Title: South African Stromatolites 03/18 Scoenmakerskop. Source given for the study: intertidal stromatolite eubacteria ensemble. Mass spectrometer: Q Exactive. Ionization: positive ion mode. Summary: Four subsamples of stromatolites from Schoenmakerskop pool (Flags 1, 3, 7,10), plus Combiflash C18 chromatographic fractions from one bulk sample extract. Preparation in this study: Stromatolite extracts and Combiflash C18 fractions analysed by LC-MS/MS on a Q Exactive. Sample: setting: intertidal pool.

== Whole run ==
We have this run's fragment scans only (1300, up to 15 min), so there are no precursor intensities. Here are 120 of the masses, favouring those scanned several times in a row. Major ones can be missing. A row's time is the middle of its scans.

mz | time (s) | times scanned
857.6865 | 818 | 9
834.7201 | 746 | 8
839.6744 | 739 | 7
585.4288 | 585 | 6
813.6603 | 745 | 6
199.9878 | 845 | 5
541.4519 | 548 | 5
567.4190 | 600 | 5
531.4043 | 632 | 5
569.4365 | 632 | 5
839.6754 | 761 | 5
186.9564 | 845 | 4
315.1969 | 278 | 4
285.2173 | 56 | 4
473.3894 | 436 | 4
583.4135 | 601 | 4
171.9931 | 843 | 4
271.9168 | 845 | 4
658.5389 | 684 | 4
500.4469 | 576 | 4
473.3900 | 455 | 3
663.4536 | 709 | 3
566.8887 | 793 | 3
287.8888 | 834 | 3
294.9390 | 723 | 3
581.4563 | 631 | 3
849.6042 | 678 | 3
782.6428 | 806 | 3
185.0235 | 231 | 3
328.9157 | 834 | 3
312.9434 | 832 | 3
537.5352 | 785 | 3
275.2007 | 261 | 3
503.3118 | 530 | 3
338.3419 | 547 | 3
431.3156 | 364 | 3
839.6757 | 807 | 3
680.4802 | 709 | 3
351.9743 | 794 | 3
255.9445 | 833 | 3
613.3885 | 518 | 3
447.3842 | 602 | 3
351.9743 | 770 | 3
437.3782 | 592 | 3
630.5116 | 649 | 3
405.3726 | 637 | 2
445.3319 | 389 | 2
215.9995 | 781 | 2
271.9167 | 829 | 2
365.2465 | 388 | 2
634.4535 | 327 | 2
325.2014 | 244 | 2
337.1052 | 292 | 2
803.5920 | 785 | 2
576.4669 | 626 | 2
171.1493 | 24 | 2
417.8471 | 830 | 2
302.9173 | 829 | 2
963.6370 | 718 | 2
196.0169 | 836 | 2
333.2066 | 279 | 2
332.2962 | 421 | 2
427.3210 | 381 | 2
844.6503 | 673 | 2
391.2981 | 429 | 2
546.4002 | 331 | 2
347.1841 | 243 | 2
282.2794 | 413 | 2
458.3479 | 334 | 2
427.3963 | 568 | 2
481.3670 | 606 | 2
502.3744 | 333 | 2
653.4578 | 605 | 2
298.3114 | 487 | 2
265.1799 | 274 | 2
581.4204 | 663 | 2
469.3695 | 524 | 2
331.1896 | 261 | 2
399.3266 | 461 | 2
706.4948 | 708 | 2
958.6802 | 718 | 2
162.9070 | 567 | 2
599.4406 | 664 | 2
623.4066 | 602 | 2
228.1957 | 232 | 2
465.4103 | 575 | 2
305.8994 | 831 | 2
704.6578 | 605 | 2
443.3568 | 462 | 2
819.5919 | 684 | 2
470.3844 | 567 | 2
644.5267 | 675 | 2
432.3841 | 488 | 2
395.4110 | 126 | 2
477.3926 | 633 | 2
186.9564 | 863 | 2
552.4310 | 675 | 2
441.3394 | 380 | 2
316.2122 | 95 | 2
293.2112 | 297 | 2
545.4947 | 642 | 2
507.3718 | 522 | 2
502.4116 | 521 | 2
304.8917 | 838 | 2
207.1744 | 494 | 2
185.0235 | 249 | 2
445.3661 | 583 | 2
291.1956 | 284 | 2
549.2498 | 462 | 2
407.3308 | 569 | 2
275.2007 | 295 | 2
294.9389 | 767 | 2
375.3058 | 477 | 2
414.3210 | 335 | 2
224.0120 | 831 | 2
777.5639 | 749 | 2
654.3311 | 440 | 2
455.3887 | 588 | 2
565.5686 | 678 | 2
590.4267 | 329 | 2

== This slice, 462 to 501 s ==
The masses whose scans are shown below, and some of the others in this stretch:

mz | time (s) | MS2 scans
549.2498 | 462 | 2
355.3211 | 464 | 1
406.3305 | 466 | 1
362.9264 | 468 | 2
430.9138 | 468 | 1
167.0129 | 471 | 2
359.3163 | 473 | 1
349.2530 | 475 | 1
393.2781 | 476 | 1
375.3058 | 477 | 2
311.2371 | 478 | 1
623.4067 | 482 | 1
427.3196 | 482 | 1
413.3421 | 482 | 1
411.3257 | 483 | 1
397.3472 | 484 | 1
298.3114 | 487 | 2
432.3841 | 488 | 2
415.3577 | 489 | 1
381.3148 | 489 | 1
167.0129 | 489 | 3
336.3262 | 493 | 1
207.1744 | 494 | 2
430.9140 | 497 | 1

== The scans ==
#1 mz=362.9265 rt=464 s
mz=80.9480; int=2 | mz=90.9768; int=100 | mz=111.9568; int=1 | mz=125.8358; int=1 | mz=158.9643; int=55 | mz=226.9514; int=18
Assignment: Likely salt cluster ion.

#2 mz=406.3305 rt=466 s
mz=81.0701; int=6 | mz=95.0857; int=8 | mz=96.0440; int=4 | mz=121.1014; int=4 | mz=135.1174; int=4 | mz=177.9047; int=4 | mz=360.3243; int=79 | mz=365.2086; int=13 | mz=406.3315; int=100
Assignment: Ion formula probably C23H45NNaO3+. A better scan would help confirm this.
Annotated peaks:
- m/z 406.3315 C23H45NNaO3+ (precursor)
- m/z 360.3243 C22H43NNaO+ loss of CH2O2
- m/z 135.1174 C10H15+
- m/z 121.1014 C9H13+
- m/z 96.0440 C5H6NO+
- m/z 95.0857 C7H11+
- m/z 81.0701 C6H9+
Chance of each structure for C23H45NO3 [M+Na]+:
- Serinolamide A, CCCCCCCCCCCCCC=CCCC(=O)N(C)C(CO)COC, p=0.13
- none of these, p=0.87

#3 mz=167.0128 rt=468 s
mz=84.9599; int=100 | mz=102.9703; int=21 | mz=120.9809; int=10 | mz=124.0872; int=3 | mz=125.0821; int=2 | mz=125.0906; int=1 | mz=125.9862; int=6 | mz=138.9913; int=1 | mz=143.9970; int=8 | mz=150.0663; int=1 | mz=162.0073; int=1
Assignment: Likely inorganic or metal-containing ion.

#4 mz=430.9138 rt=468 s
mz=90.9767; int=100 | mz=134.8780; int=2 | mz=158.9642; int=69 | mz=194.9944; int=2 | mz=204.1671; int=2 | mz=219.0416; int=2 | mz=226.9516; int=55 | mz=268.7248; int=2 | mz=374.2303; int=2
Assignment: Likely salt cluster ion.

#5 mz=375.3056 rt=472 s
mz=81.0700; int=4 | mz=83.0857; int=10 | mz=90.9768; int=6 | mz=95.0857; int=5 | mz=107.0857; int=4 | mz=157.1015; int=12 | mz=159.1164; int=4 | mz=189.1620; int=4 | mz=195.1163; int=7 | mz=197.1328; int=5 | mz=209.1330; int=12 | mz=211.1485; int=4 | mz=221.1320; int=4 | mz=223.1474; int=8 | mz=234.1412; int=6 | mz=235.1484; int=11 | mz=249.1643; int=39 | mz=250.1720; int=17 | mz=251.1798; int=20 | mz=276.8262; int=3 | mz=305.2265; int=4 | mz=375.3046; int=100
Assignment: Ion formula C28H39+; adduct and structure open.
Annotated peaks:
- m/z 375.3046 C28H39+ (precursor)
- m/z 305.2265 C23H29+ loss of C5H10
- m/z 251.1798 C19H23+
- m/z 250.1720 C19H22+•
- m/z 249.1643 C19H21+
- m/z 235.1484 C18H19+
- m/z 234.1412 C18H18+•
- m/z 223.1474 C17H19+
- m/z 221.1320 C17H17+
- m/z 211.1485 C16H19+
- m/z 209.1330 C16H17+
- m/z 197.1328 C15H17+
- m/z 195.1163 C15H15+
- m/z 159.1164 C12H15+
- m/z 157.1015 C12H13+
- m/z 107.0857 C8H11+
- m/z 95.0857 C7H11+
- m/z 83.0857 C6H11+
- m/z 81.0700 C6H9+

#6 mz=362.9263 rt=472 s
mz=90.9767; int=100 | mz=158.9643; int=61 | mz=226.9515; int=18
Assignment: Likely salt cluster ion.

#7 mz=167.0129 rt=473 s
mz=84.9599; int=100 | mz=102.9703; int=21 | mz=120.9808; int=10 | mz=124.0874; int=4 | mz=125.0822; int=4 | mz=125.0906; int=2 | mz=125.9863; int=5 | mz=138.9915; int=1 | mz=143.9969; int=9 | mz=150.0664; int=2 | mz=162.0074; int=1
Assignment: Likely inorganic or metal-containing ion.

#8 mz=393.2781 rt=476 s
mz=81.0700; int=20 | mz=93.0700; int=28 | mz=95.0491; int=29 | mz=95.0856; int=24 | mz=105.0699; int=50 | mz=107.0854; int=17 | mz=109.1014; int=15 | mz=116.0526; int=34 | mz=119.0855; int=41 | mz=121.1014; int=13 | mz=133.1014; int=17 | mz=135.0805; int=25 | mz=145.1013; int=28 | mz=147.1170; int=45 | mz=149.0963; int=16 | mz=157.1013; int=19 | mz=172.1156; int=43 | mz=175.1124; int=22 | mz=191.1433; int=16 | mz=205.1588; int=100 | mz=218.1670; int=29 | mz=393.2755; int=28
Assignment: Ion formula probably C27H37O2+.
Annotated peaks:
- m/z 393.2755 C27H37O2+ (precursor)
- m/z 218.1670 C15H22O+•
- m/z 205.1588 C14H21O+
- m/z 191.1433 C13H19O+
- m/z 175.1124 C12H15O+
- m/z 157.1013 C12H13+
- m/z 149.0963 C10H13O+
- m/z 147.1170 C11H15+
- m/z 145.1013 C11H13+
- m/z 135.0805 C9H11O+
- m/z 133.1014 C10H13+
- m/z 121.1014 C9H13+
- m/z 119.0855 C9H11+
- m/z 109.1014 C8H13+
- m/z 107.0854 C8H11+
- m/z 105.0699 C8H9+
- m/z 95.0856 C7H11+
- m/z 95.0491 C6H7O+
- m/z 93.0700 C7H9+
- m/z 81.0700 C6H9+

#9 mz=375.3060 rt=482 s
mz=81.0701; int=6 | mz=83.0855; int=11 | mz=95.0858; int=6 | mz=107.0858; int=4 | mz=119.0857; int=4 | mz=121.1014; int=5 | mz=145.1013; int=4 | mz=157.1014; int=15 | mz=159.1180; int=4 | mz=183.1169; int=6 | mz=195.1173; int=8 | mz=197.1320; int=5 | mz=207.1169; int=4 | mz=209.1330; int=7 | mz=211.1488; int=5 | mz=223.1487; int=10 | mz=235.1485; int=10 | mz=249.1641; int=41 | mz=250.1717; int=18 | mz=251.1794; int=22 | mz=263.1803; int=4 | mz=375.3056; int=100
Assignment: Ion formula probably C28H39+. A better scan would help confirm this.
Annotated peaks:
- m/z 375.3056 C28H39+ (precursor)
- m/z 263.1803 C20H23+
- m/z 251.1794 C19H23+
- m/z 250.1717 C19H22+•
- m/z 249.1641 C19H21+
- m/z 235.1485 C18H19+
- m/z 223.1487 C17H19+
- m/z 211.1488 C16H19+
- m/z 209.1330 C16H17+
- m/z 207.1169 C16H15+
- m/z 197.1320 C15H17+
- m/z 195.1173 C15H15+
- m/z 183.1169 C14H15+
- m/z 159.1180 C12H15+
- m/z 157.1014 C12H13+
- m/z 145.1013 C11H13+
- m/z 121.1014 C9H13+
- m/z 119.0857 C9H11+
- m/z 107.0858 C8H11+
- m/z 95.0858 C7H11+
- m/z 83.0855 C6H11+
- m/z 81.0701 C6H9+

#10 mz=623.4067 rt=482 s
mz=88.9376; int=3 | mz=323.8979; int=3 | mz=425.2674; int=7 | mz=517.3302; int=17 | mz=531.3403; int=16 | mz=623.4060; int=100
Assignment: Ion formula probably C40H56NaO4+.
Chance of each structure for C40H56O4 [M+Na]+:
- violaxanthin, CC(C=CC=C(C)C=CC12OC1(C)CC(O)CC2(C)C)=CC=CC=C(C)C=CC=C(C)C=CC12OC1(C)CC(O)CC2(C)C, p=0.33
- none of these, p=0.67

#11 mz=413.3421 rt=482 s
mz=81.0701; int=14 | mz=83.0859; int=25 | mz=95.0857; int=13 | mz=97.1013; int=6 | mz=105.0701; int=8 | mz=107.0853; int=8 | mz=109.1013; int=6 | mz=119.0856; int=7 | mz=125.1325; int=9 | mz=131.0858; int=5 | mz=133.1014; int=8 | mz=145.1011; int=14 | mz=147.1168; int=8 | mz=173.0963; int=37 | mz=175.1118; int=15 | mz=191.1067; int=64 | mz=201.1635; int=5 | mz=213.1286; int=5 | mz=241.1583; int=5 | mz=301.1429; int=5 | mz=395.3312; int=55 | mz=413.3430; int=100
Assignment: Ion formula C28H45O2+; adduct and structure open. Likely class: Steroids and steroid derivatives.
Annotated peaks:
- m/z 413.3430 C28H45O2+ (precursor)
- m/z 395.3312 C28H43O+ loss of H2O
- m/z 241.1583 C17H21O+
- m/z 213.1286 C15H17O+
- m/z 201.1635 C15H21+
- m/z 191.1067 C12H15O2+
- m/z 175.1118 C12H15O+
- m/z 173.0963 C12H13O+
- m/z 147.1168 C11H15+
- m/z 145.1011 C11H13+
- m/z 133.1014 C10H13+
- m/z 131.0858 C10H11+
- m/z 125.1325 C9H17+
- m/z 119.0856 C9H11+
- m/z 109.1013 C8H13+
- m/z 107.0853 C8H11+
- m/z 105.0701 C8H9+
- m/z 97.1013 C7H13+
- m/z 95.0857 C7H11+
- m/z 83.0859 C6H11+
- m/z 81.0701 C6H9+

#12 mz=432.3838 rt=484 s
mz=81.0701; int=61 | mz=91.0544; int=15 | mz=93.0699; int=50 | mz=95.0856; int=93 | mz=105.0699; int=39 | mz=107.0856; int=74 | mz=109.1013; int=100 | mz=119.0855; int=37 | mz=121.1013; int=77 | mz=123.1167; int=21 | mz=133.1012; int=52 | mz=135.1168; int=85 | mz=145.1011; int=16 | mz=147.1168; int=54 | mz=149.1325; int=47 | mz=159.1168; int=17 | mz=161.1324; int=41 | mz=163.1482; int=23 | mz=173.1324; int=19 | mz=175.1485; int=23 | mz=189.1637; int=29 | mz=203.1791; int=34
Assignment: Ion formula C28H50NO2+; adduct and structure open.
Annotated peaks:
- m/z 203.1791 C15H23+
- m/z 189.1637 C14H21+
- m/z 175.1485 C13H19+
- m/z 173.1324 C13H17+
- m/z 163.1482 C12H19+
- m/z 161.1324 C12H17+
- m/z 159.1168 C12H15+
- m/z 149.1325 C11H17+
- m/z 147.1168 C11H15+
- m/z 145.1011 C11H13+
- m/z 135.1168 C10H15+
- m/z 133.1012 C10H13+
- m/z 123.1167 C9H15+
- m/z 121.1013 C9H13+
- m/z 119.0855 C9H11+
- m/z 109.1013 C8H13+
- m/z 107.0856 C8H11+
- m/z 105.0699 C8H9+
- m/z 95.0856 C7H11+
- m/z 93.0699 C7H9+
- m/z 91.0544 C7H7+
- m/z 81.0701 C6H9+

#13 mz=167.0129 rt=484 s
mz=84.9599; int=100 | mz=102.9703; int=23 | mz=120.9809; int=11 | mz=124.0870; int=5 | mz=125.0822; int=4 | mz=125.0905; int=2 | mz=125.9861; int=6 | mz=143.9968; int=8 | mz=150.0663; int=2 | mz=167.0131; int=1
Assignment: Likely inorganic or metal-containing ion.

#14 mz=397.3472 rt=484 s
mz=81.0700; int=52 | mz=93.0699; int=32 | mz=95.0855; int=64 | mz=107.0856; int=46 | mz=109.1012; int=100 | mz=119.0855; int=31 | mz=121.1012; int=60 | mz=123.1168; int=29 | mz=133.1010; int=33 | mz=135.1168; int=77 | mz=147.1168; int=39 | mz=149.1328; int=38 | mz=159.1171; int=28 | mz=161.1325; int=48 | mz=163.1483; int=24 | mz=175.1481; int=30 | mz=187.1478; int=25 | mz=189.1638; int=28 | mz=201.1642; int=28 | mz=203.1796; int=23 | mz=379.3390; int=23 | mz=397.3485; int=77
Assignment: Ion formula C28H45O+; adduct and structure open. Likely class: Steroids and steroid derivatives.
Annotated peaks:
- m/z 397.3485 C28H45O+ (precursor)
- m/z 203.1796 C15H23+
- m/z 201.1642 C15H21+
- m/z 189.1638 C14H21+
- m/z 187.1478 C14H19+
- m/z 175.1481 C13H19+
- m/z 163.1483 C12H19+
- m/z 161.1325 C12H17+
- m/z 159.1171 C12H15+
- m/z 149.1328 C11H17+
- m/z 147.1168 C11H15+
- m/z 135.1168 C10H15+
- m/z 133.1010 C10H13+
- m/z 123.1168 C9H15+
- m/z 121.1012 C9H13+
- m/z 119.0855 C9H11+
- m/z 109.1012 C8H13+
- m/z 107.0856 C8H11+
- m/z 95.0855 C7H11+
- m/z 93.0699 C7H9+
- m/z 81.0700 C6H9+
Chance of each structure for C28H44O [M+H]+:
- ergosta-5,7,24(28)-trien-3beta-ol, C=C(CCC(C)C1CCC2C3=CC=C4CC(O)CCC4(C)C3CCC21C)C(C)C, p=0.08
- Vitamin D2, C=C1CCC(O)CC1=CC=C1CCCC2(C)C1CCC2C(C)C=CC(C)C(C)C, p=0.05
- none of these, p=0.87

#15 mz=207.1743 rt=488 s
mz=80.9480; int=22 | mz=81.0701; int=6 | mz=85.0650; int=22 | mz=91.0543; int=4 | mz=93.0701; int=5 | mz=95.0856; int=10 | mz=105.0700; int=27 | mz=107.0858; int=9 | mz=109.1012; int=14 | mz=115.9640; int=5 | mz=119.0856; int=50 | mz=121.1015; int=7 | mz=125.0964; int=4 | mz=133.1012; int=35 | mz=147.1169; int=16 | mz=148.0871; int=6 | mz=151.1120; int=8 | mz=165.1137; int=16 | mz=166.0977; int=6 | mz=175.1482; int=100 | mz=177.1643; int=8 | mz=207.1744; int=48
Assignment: Ion formula C14H23O+; adduct and structure open.
Annotated peaks:
- m/z 207.1744 C14H23O+ (precursor)
- m/z 177.1643 C13H21+ loss of CH2O
- m/z 175.1482 C13H19+ loss of CH4O
- m/z 151.1120 C10H15O+ loss of C4H8
- m/z 147.1169 C11H15+ loss of C3H8O
- m/z 133.1012 C10H13+ loss of C4H10O
- m/z 125.0964 C8H13O+ loss of C6H10
- m/z 121.1015 C9H13+ loss of C5H10O
- m/z 119.0856 C9H11+ loss of C5H12O
- m/z 109.1012 C8H13+ loss of C6H10O
- m/z 107.0858 C8H11+
- m/z 105.0700 C8H9+
- m/z 95.0856 C7H11+
- m/z 93.0701 C7H9+
- m/z 85.0650 C5H9O+
- m/z 81.0701 C6H9+

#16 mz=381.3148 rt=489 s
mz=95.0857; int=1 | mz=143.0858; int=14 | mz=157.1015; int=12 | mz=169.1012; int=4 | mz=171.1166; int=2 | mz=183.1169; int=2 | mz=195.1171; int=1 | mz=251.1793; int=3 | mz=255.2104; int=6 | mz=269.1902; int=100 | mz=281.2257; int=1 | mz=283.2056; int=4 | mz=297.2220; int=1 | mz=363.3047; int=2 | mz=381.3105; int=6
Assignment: Precursor ion composition C27H41O+; no structure assigned.
Annotated peaks:
- m/z 269.1902 C19H25O+
- m/z 255.2104 C19H27+
- m/z 157.1015 C12H13+
- m/z 143.0858 C11H11+

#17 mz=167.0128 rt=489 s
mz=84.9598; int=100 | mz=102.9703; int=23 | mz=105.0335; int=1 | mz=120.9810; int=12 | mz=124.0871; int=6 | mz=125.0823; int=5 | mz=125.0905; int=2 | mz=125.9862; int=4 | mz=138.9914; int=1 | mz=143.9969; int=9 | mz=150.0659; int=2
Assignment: Likely inorganic or metal-containing ion.

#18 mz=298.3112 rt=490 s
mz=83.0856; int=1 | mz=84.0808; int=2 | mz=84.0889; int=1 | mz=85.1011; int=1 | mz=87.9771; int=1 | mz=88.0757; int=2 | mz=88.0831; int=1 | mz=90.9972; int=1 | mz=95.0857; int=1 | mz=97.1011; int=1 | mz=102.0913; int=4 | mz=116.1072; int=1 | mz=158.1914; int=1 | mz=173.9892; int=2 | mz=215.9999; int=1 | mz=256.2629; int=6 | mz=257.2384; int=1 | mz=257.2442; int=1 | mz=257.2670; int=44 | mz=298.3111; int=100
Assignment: C19H40NO+; most likely C19H39NO as [M+H]+. No structure assigned.

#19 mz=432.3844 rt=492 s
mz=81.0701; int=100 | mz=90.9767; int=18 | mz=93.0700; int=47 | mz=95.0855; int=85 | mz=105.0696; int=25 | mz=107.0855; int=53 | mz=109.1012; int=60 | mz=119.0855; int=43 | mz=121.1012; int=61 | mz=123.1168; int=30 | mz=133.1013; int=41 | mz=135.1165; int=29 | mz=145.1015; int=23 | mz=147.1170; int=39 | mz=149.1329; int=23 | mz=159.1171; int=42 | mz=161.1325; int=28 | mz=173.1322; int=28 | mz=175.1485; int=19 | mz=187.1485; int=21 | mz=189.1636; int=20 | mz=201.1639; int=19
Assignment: Ion formula C28H50NO2+; adduct and structure open.
Annotated peaks:
- m/z 201.1639 C15H21+
- m/z 189.1636 C14H21+
- m/z 187.1485 C14H19+
- m/z 175.1485 C13H19+
- m/z 173.1322 C13H17+
- m/z 161.1325 C12H17+
- m/z 159.1171 C12H15+
- m/z 149.1329 C11H17+
- m/z 147.1170 C11H15+
- m/z 145.1015 C11H13+
- m/z 135.1165 C10H15+
- m/z 133.1013 C10H13+
- m/z 123.1168 C9H15+
- m/z 121.1012 C9H13+
- m/z 119.0855 C9H11+
- m/z 109.1012 C8H13+
- m/z 107.0855 C8H11+
- m/z 105.0696 C8H9+
- m/z 95.0855 C7H11+
- m/z 93.0700 C7H9+
- m/z 81.0701 C6H9+

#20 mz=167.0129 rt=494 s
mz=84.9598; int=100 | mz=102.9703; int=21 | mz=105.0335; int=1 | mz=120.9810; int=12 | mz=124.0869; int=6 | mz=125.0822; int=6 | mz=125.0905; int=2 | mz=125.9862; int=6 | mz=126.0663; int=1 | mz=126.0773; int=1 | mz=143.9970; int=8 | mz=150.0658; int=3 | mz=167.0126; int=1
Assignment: Likely inorganic or metal-containing ion.

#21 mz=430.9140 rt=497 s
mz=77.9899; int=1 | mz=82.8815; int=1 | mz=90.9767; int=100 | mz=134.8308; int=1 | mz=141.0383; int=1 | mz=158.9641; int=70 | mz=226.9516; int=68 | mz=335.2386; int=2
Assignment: Likely salt cluster ion.

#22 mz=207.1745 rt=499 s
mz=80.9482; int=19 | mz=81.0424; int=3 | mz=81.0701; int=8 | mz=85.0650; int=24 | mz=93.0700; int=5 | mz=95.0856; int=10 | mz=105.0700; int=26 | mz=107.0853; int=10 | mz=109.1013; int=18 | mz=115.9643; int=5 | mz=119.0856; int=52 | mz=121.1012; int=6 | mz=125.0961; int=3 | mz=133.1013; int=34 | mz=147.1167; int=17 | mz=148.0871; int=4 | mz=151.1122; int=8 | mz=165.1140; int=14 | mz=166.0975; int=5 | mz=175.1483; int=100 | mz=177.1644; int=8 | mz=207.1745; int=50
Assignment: Ion formula C14H23O+; adduct and structure open.
Annotated peaks:
- m/z 207.1745 C14H23O+ (precursor)
- m/z 177.1644 C13H21+ loss of CH2O
- m/z 175.1483 C13H19+ loss of CH4O
- m/z 151.1122 C10H15O+ loss of C4H8
- m/z 147.1167 C11H15+ loss of C3H8O
- m/z 133.1013 C10H13+ loss of C4H10O
- m/z 121.1012 C9H13+ loss of C5H10O
- m/z 119.0856 C9H11+ loss of C5H12O
- m/z 109.1013 C8H13+ loss of C6H10O
- m/z 107.0853 C8H11+
- m/z 105.0700 C8H9+
- m/z 95.0856 C7H11+
- m/z 93.0700 C7H9+
- m/z 85.0650 C5H9O+
- m/z 81.0701 C6H9+

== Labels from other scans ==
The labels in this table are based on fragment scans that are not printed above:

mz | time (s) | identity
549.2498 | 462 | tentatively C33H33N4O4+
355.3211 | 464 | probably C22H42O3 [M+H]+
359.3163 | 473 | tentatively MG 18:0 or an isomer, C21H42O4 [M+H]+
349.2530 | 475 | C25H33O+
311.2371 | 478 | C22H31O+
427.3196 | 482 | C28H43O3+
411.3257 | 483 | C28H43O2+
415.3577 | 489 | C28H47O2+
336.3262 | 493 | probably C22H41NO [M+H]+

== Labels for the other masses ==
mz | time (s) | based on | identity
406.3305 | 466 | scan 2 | tentatively C23H45NNaO3+
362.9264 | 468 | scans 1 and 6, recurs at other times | probably a salt cluster ion (perhaps background, or a peak's tail)
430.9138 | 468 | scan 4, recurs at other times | probably a salt cluster ion (perhaps background, or a peak's tail)
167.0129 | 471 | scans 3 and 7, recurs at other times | probably an inorganic or metal-containing ion (perhaps background, or a peak's tail)
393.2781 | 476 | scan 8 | tentatively C27H37O2+
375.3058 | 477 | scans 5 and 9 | C28H39+
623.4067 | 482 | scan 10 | tentatively C40H56NaO4+
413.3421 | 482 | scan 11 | C28H45O2+
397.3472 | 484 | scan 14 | C28H45O+
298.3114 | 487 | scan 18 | probably C19H39NO [M+H]+
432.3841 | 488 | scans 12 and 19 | C28H50NO2+
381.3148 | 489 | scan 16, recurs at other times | C27H41O+ (perhaps background, or a peak's tail)
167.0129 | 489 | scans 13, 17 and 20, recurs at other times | probably an inorganic or metal-containing ion (perhaps background, or a peak's tail)
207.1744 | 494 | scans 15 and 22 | C14H23O+
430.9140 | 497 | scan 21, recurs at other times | probably a salt cluster ion (perhaps background, or a peak's tail)